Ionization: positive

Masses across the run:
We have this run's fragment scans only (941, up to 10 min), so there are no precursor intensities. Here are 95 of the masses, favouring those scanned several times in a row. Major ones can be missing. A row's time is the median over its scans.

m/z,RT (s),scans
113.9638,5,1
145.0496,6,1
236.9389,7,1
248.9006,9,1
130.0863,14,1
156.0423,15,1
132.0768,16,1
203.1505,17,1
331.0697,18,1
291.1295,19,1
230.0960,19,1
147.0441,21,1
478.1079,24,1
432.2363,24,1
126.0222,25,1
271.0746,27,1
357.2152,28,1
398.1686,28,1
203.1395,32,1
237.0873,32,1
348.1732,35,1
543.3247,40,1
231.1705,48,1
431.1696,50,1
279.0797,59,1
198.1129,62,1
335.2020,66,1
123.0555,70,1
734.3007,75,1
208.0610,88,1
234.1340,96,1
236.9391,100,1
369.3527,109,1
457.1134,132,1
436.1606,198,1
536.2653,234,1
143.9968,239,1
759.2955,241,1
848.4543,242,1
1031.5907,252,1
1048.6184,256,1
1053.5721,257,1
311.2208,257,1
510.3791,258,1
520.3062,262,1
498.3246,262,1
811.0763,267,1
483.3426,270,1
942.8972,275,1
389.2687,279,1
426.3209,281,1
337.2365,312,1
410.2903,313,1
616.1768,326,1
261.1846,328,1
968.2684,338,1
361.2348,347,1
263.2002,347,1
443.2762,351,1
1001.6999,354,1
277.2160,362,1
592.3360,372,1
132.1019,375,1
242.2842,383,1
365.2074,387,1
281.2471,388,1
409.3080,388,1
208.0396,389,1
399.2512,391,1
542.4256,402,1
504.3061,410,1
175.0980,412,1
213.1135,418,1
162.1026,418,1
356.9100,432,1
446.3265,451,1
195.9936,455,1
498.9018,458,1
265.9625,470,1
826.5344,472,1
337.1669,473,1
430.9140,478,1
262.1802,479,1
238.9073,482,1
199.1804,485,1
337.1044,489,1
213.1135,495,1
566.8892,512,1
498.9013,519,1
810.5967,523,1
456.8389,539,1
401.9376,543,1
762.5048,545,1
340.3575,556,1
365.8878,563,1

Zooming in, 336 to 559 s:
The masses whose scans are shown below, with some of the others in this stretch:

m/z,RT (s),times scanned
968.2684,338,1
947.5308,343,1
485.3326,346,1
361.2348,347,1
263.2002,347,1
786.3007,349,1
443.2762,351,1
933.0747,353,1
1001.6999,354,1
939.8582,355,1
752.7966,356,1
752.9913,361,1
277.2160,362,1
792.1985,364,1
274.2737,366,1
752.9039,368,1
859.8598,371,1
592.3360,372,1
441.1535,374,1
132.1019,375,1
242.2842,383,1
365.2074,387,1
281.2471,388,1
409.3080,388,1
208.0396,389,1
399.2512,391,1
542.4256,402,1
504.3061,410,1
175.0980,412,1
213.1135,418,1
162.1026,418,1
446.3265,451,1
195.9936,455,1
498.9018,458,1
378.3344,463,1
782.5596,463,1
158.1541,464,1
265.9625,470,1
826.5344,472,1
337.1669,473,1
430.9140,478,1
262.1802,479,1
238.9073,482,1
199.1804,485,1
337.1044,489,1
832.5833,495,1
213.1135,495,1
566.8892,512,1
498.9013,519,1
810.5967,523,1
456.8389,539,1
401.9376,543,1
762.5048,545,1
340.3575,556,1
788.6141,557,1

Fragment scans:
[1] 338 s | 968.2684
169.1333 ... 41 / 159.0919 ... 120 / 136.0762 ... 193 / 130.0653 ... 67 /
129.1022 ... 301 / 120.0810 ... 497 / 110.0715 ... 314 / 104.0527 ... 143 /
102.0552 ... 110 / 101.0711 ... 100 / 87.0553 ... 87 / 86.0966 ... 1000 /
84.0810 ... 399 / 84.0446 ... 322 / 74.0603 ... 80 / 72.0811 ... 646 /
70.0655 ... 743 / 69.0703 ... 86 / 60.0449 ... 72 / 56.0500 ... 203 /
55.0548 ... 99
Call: Fragments with one fitting formula: 159.0919 C10H11N2+, 136.0762 C8H10NO+, 130.0653 C9H8N+, 120.0810 C8H10N+, 102.0552 C4H8NO2+, 101.0711 C4H9N2O+, 87.0553 C3H7N2O+, 86.0966 C5H12N+, 84.0810 C5H10N+, 84.0446 C4H6NO+, 74.0603 C3H8NO+, 72.0811 C4H10N+, 70.0655 C4H8N+, 69.0703 C5H9+, 60.0449 C2H6NO+, 56.0500 C3H6N+, 55.0548 C4H7+. Commonly read as 136.0762 (tyrosine immonium), 120.0810 (phenylalanine immonium), 86.0966 (leucine or isoleucine immonium), though other structures fit.

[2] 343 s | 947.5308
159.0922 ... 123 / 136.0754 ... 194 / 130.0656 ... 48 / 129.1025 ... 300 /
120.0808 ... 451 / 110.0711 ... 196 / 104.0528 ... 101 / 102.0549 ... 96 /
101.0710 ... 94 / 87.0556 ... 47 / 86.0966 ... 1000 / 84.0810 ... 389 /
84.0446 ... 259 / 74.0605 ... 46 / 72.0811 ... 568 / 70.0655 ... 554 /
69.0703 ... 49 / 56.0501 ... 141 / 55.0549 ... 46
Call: Fragments with one fitting formula: 159.0922 C10H11N2+, 129.1025 C6H13N2O+, 120.0808 C8H10N+, 110.0711 C5H8N3+, 102.0549 C4H8NO2+, 101.0710 C4H9N2O+, 86.0966 C5H12N+, 84.0810 C5H10N+, 84.0446 C4H6NO+, 72.0811 C4H10N+, 70.0655 C4H8N+, 56.0501 C3H6N+. Commonly read as 120.0808 (phenylalanine immonium), 110.0711 (histidine immonium), 86.0966 (leucine or isoleucine immonium), though other structures fit.

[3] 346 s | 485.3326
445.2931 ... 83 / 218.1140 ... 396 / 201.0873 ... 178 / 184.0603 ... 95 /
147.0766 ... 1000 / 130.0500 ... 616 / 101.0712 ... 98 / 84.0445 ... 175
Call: Ion C24H45N4O6+, likely [M+H]+ of C24H44N4O6; structure open. (p = 0.95). Likely class: Carboxylic acids and derivatives.
Ranked candidates for C24H44N4O6 [M+H]+: 49% CCCCCCCCCCCCCC(=O)NCC(=O)NC(C)C(=O)NC(CCC(N)=O)C(=O)O; 51% none of these
Annotated peaks: m/z 218.1140 C8H16N3O4+; m/z 201.0873 C8H13N2O4+; m/z 184.0603 C8H10NO4+; m/z 147.0766 C5H11N2O3+; m/z 130.0500 C5H8NO3+; m/z 101.0712 C4H9N2O+; m/z 84.0445 C4H6NO+

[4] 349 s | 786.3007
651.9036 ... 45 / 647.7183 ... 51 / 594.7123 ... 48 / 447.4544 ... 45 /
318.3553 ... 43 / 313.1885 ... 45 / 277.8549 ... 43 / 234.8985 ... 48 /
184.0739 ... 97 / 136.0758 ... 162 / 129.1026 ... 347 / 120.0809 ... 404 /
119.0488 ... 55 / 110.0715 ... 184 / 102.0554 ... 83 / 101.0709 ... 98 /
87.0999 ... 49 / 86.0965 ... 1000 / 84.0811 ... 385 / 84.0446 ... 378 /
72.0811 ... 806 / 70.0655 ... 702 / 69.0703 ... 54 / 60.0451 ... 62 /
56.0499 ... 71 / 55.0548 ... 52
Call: Fragments with one fitting formula: 136.0758 C8H10NO+, 129.1026 C6H13N2O+, 120.0809 C8H10N+, 102.0554 C4H8NO2+, 101.0709 C4H9N2O+, 86.0965 C5H12N+, 84.0811 C5H10N+, 84.0446 C4H6NO+, 72.0811 C4H10N+, 70.0655 C4H8N+, 69.0703 C5H9+, 60.0451 C2H6NO+, 56.0499 C3H6N+, 55.0548 C4H7+. Commonly read as 136.0758 (tyrosine immonium), 120.0809 (phenylalanine immonium), 84.0811 (lysine or pipecolate immonium), though other structures fit.

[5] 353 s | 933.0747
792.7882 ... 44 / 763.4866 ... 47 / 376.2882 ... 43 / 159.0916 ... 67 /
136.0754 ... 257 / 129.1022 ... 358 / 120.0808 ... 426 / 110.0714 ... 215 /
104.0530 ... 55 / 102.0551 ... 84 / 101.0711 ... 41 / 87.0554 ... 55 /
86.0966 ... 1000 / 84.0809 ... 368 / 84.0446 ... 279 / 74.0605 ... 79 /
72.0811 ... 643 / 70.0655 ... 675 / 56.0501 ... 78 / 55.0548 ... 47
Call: Fragments with one fitting formula: 159.0916 C10H11N2+, 120.0808 C8H10N+, 110.0714 C5H8N3+, 102.0551 C4H8NO2+, 87.0554 C3H7N2O+, 86.0966 C5H12N+, 84.0809 C5H10N+, 84.0446 C4H6NO+, 74.0605 C3H8NO+, 72.0811 C4H10N+, 70.0655 C4H8N+, 56.0501 C3H6N+. Commonly read as 120.0808 (phenylalanine immonium), 110.0714 (histidine immonium), 86.0966 (leucine or isoleucine immonium), though other structures fit.

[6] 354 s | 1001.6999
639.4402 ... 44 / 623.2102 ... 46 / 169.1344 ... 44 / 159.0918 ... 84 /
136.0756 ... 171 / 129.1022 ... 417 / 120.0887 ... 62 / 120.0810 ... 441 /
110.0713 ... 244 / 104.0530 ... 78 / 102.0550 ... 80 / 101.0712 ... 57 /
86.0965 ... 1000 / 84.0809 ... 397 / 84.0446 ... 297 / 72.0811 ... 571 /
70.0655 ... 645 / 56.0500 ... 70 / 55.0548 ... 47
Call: Fragments with one fitting formula: 159.0918 C10H11N2+, 120.0810 C8H10N+, 110.0713 C5H8N3+, 102.0550 C4H8NO2+, 101.0712 C4H9N2O+, 86.0965 C5H12N+, 84.0809 C5H10N+, 84.0446 C4H6NO+, 72.0811 C4H10N+, 70.0655 C4H8N+, 56.0500 C3H6N+. Commonly read as 120.0810 (phenylalanine immonium), 110.0713 (histidine immonium), 86.0965 (leucine or isoleucine immonium), though other structures fit.

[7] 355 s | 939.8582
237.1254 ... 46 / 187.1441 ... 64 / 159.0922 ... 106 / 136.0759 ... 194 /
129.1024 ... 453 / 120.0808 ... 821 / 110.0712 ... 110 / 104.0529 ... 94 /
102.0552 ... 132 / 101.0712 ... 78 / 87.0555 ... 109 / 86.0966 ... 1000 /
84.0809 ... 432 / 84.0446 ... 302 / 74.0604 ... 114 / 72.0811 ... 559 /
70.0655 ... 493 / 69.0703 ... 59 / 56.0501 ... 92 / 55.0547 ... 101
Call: Fragments with one fitting formula: 159.0922 C10H11N2+, 136.0759 C8H10NO+, 129.1024 C6H13N2O+, 120.0808 C8H10N+, 110.0712 C5H8N3+, 102.0552 C4H8NO2+, 101.0712 C4H9N2O+, 87.0555 C3H7N2O+, 86.0966 C5H12N+, 84.0809 C5H10N+, 84.0446 C4H6NO+, 74.0604 C3H8NO+, 72.0811 C4H10N+, 70.0655 C4H8N+, 69.0703 C5H9+, 56.0501 C3H6N+, 55.0547 C4H7+. Commonly read as 136.0759 (tyrosine immonium), 120.0808 (phenylalanine immonium), 86.0966 (leucine or isoleucine immonium), though other structures fit.

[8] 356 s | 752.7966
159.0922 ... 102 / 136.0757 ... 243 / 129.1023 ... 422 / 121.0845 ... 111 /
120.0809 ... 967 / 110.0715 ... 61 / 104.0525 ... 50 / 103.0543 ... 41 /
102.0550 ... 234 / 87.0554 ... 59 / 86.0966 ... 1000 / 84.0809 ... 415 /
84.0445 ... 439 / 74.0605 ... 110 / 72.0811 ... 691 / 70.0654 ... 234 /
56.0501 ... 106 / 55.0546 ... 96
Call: Fragments with one fitting formula: 159.0922 C10H11N2+, 120.0809 C8H10N+, 102.0550 C4H8NO2+, 87.0554 C3H7N2O+, 86.0966 C5H12N+, 84.0809 C5H10N+, 84.0445 C4H6NO+, 74.0605 C3H8NO+, 72.0811 C4H10N+, 70.0654 C4H8N+, 56.0501 C3H6N+, 55.0546 C4H7+. Commonly read as 120.0809 (phenylalanine immonium), 86.0966 (leucine or isoleucine immonium), 84.0809 (lysine or pipecolate immonium), though other structures fit. Candidate ion formulas, none certain: C48H102N3O2+ 0.14.

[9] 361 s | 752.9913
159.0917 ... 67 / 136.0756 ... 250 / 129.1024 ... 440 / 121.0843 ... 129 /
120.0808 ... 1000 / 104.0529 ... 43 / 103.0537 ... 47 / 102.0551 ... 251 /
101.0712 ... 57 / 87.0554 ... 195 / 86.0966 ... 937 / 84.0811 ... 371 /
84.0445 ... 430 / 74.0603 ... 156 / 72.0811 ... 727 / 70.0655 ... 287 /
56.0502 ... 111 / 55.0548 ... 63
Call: Fragments with one fitting formula: 159.0917 C10H11N2+, 129.1024 C6H13N2O+, 120.0808 C8H10N+, 102.0551 C4H8NO2+, 101.0712 C4H9N2O+, 87.0554 C3H7N2O+, 86.0966 C5H12N+, 84.0811 C5H10N+, 84.0445 C4H6NO+, 74.0603 C3H8NO+, 72.0811 C4H10N+, 70.0655 C4H8N+, 56.0502 C3H6N+, 55.0548 C4H7+. Commonly read as 120.0808 (phenylalanine immonium), 86.0966 (leucine or isoleucine immonium), 84.0811 (lysine or pipecolate immonium), though other structures fit.

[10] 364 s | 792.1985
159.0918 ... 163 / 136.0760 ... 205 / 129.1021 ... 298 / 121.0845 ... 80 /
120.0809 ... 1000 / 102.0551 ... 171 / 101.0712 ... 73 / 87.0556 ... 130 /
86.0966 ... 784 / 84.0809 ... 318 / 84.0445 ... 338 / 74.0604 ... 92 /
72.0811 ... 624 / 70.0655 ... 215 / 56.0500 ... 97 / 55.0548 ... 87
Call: Fragments with one fitting formula: 159.0918 C10H11N2+, 136.0760 C8H10NO+, 120.0809 C8H10N+, 102.0551 C4H8NO2+, 101.0712 C4H9N2O+, 87.0556 C3H7N2O+, 86.0966 C5H12N+, 84.0809 C5H10N+, 84.0445 C4H6NO+, 74.0604 C3H8NO+, 72.0811 C4H10N+, 70.0655 C4H8N+, 56.0500 C3H6N+, 55.0548 C4H7+. Commonly read as 159.0918 (tryptophan immonium), 136.0760 (tyrosine immonium), 120.0809 (phenylalanine immonium), though other structures fit.

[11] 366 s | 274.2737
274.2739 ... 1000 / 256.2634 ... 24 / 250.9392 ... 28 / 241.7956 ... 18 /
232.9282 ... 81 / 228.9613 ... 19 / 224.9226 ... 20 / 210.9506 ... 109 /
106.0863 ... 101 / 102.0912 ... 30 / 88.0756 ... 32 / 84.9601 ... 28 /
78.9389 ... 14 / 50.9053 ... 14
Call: The ion is C16H36NO2+.

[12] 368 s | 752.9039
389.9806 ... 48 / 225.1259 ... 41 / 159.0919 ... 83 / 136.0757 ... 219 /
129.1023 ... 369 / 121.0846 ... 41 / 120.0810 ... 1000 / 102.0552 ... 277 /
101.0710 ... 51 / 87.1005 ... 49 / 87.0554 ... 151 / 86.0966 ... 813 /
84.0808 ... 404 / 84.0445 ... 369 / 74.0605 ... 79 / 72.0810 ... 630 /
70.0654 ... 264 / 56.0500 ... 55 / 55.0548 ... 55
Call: Fragments with one fitting formula: 159.0919 C10H11N2+, 120.0810 C8H10N+, 102.0552 C4H8NO2+, 101.0710 C4H9N2O+, 87.0554 C3H7N2O+, 86.0966 C5H12N+, 84.0808 C5H10N+, 84.0445 C4H6NO+, 74.0605 C3H8NO+, 72.0810 C4H10N+, 70.0654 C4H8N+, 56.0500 C3H6N+, 55.0548 C4H7+. Commonly read as 120.0810 (phenylalanine immonium), 86.0966 (leucine or isoleucine immonium), 84.0808 (lysine or pipecolate immonium), though other structures fit.

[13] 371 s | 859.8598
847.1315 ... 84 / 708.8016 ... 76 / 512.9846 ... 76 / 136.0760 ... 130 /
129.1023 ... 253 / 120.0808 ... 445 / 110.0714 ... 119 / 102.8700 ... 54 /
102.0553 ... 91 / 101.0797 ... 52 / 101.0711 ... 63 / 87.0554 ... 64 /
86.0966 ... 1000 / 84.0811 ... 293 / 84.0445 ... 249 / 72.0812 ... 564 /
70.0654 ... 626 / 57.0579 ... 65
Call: Fragments with one fitting formula: 136.0760 C8H10NO+, 120.0808 C8H10N+, 110.0714 C5H8N3+, 102.0553 C4H8NO2+, 101.0711 C4H9N2O+, 87.0554 C3H7N2O+, 86.0966 C5H12N+, 84.0811 C5H10N+, 84.0445 C4H6NO+, 72.0812 C4H10N+, 70.0654 C4H8N+. Commonly read as 120.0808 (phenylalanine immonium), 86.0966 (leucine or isoleucine immonium), 84.0811 (lysine or pipecolate immonium), though other structures fit.

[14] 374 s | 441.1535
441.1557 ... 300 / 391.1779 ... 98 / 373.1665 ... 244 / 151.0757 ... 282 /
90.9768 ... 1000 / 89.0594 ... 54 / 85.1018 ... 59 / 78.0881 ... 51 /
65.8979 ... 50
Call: Fragments with one fitting formula: 89.0594 C4H9O2+, 85.1018 C6H13+.

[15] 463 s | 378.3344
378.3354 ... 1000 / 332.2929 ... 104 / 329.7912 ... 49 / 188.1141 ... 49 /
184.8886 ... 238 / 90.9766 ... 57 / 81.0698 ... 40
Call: Ion formula probably C24H44NO2+. This scan alone may not settle the call.

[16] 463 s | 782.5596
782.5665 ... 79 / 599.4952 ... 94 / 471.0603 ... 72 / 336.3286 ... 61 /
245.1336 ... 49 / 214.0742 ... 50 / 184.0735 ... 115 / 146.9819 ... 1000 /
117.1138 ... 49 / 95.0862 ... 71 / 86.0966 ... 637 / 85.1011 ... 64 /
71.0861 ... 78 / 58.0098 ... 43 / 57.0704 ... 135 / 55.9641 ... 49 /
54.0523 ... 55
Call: Fragments with one fitting formula: 95.0862 C7H11+, 86.0966 C5H12N+, 85.1011 C6H13+, 71.0861 C5H11+, 57.0704 C4H9+.

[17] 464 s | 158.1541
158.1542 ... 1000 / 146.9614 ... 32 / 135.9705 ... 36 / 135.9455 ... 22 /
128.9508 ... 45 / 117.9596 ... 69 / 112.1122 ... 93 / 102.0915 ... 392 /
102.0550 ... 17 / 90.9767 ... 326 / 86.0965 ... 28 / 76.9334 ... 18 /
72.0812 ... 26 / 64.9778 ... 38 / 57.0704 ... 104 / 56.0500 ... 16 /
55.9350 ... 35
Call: Ion C9H20NO+, likely [M+H]+ of C9H19NO; structure open. (p = 0.89).
Annotated peaks: m/z 158.1542 precursor; m/z 112.1122 C7H14N+ (loss of C2H6O); m/z 102.0915 C5H12NO+ (loss of C4H8); m/z 86.0965 C5H12N+ (loss of C4H8O); m/z 72.0812 C4H10N+ (loss of C5H10O); m/z 57.0704 C4H9+; m/z 56.0500 C3H6N+

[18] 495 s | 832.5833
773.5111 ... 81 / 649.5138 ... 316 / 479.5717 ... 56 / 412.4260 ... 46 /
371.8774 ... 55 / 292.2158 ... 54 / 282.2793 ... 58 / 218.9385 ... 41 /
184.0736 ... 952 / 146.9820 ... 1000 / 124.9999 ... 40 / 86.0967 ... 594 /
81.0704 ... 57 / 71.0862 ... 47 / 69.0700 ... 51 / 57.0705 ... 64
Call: The ion is C46H84NNaO8P+. (p = 0.97). Likely class: Glycerophospholipids.
Annotated peaks: m/z 773.5111 C43H75NaO8P+ (loss of C3H9N); m/z 282.2793 C18H36NO+; m/z 146.9820 C2H5NaO4P+; m/z 86.0967 C5H12N+; m/z 81.0704 C6H9+; m/z 71.0862 C5H11+; m/z 69.0700 C5H9+; m/z 57.0705 C4H9+

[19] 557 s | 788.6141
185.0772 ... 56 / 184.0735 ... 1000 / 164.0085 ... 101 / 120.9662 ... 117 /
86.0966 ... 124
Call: Lipid: PC 36:1 (C44H86NO8P, [M+H]+).
Annotated peaks: m/z 184.0735 C5H15NO4P+; m/z 86.0966 C5H12N+

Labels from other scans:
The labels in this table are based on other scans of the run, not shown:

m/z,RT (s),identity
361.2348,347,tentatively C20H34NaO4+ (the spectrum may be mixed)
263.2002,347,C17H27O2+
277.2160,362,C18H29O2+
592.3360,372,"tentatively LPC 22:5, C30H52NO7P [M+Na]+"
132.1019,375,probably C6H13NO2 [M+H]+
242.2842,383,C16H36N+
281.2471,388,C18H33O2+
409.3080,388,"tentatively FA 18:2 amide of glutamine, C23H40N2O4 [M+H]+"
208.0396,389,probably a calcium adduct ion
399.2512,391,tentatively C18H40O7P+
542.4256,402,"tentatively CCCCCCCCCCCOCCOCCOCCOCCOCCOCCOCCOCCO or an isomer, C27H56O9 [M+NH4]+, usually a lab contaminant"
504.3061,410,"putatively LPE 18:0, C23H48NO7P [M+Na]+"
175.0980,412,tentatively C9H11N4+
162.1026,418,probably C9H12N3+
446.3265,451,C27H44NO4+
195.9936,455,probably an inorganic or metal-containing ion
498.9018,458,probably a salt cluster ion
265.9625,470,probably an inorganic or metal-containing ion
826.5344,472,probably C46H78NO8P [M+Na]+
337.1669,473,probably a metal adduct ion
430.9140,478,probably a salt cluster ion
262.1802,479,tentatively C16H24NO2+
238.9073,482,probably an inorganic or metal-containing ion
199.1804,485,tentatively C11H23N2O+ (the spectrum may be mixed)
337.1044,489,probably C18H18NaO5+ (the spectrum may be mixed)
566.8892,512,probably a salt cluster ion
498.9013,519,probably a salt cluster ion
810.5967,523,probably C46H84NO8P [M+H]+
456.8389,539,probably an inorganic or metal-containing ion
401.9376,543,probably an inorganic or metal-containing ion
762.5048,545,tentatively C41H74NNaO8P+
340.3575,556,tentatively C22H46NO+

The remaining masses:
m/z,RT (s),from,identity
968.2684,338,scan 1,unknown
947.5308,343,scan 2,unknown
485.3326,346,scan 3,probably C24H44N4O6 [M+H]+
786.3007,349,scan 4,unknown
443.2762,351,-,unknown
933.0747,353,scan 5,unknown
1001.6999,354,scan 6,unknown
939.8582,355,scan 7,unknown
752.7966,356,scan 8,unknown
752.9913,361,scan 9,unknown
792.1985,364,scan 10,unknown
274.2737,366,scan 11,probably C16H36NO2+
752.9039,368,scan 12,unknown
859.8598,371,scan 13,unknown
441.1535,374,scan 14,unknown
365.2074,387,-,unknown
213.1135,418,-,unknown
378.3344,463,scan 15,tentatively C24H44NO2+
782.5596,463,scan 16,unknown
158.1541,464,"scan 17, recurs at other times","probably C9H19NO [M+H]+ (perhaps background, or a peak's tail)"
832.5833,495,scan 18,C46H84NNaO8P+
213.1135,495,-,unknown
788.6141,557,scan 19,"PC 36:1, C44H86NO8P [M+H]+"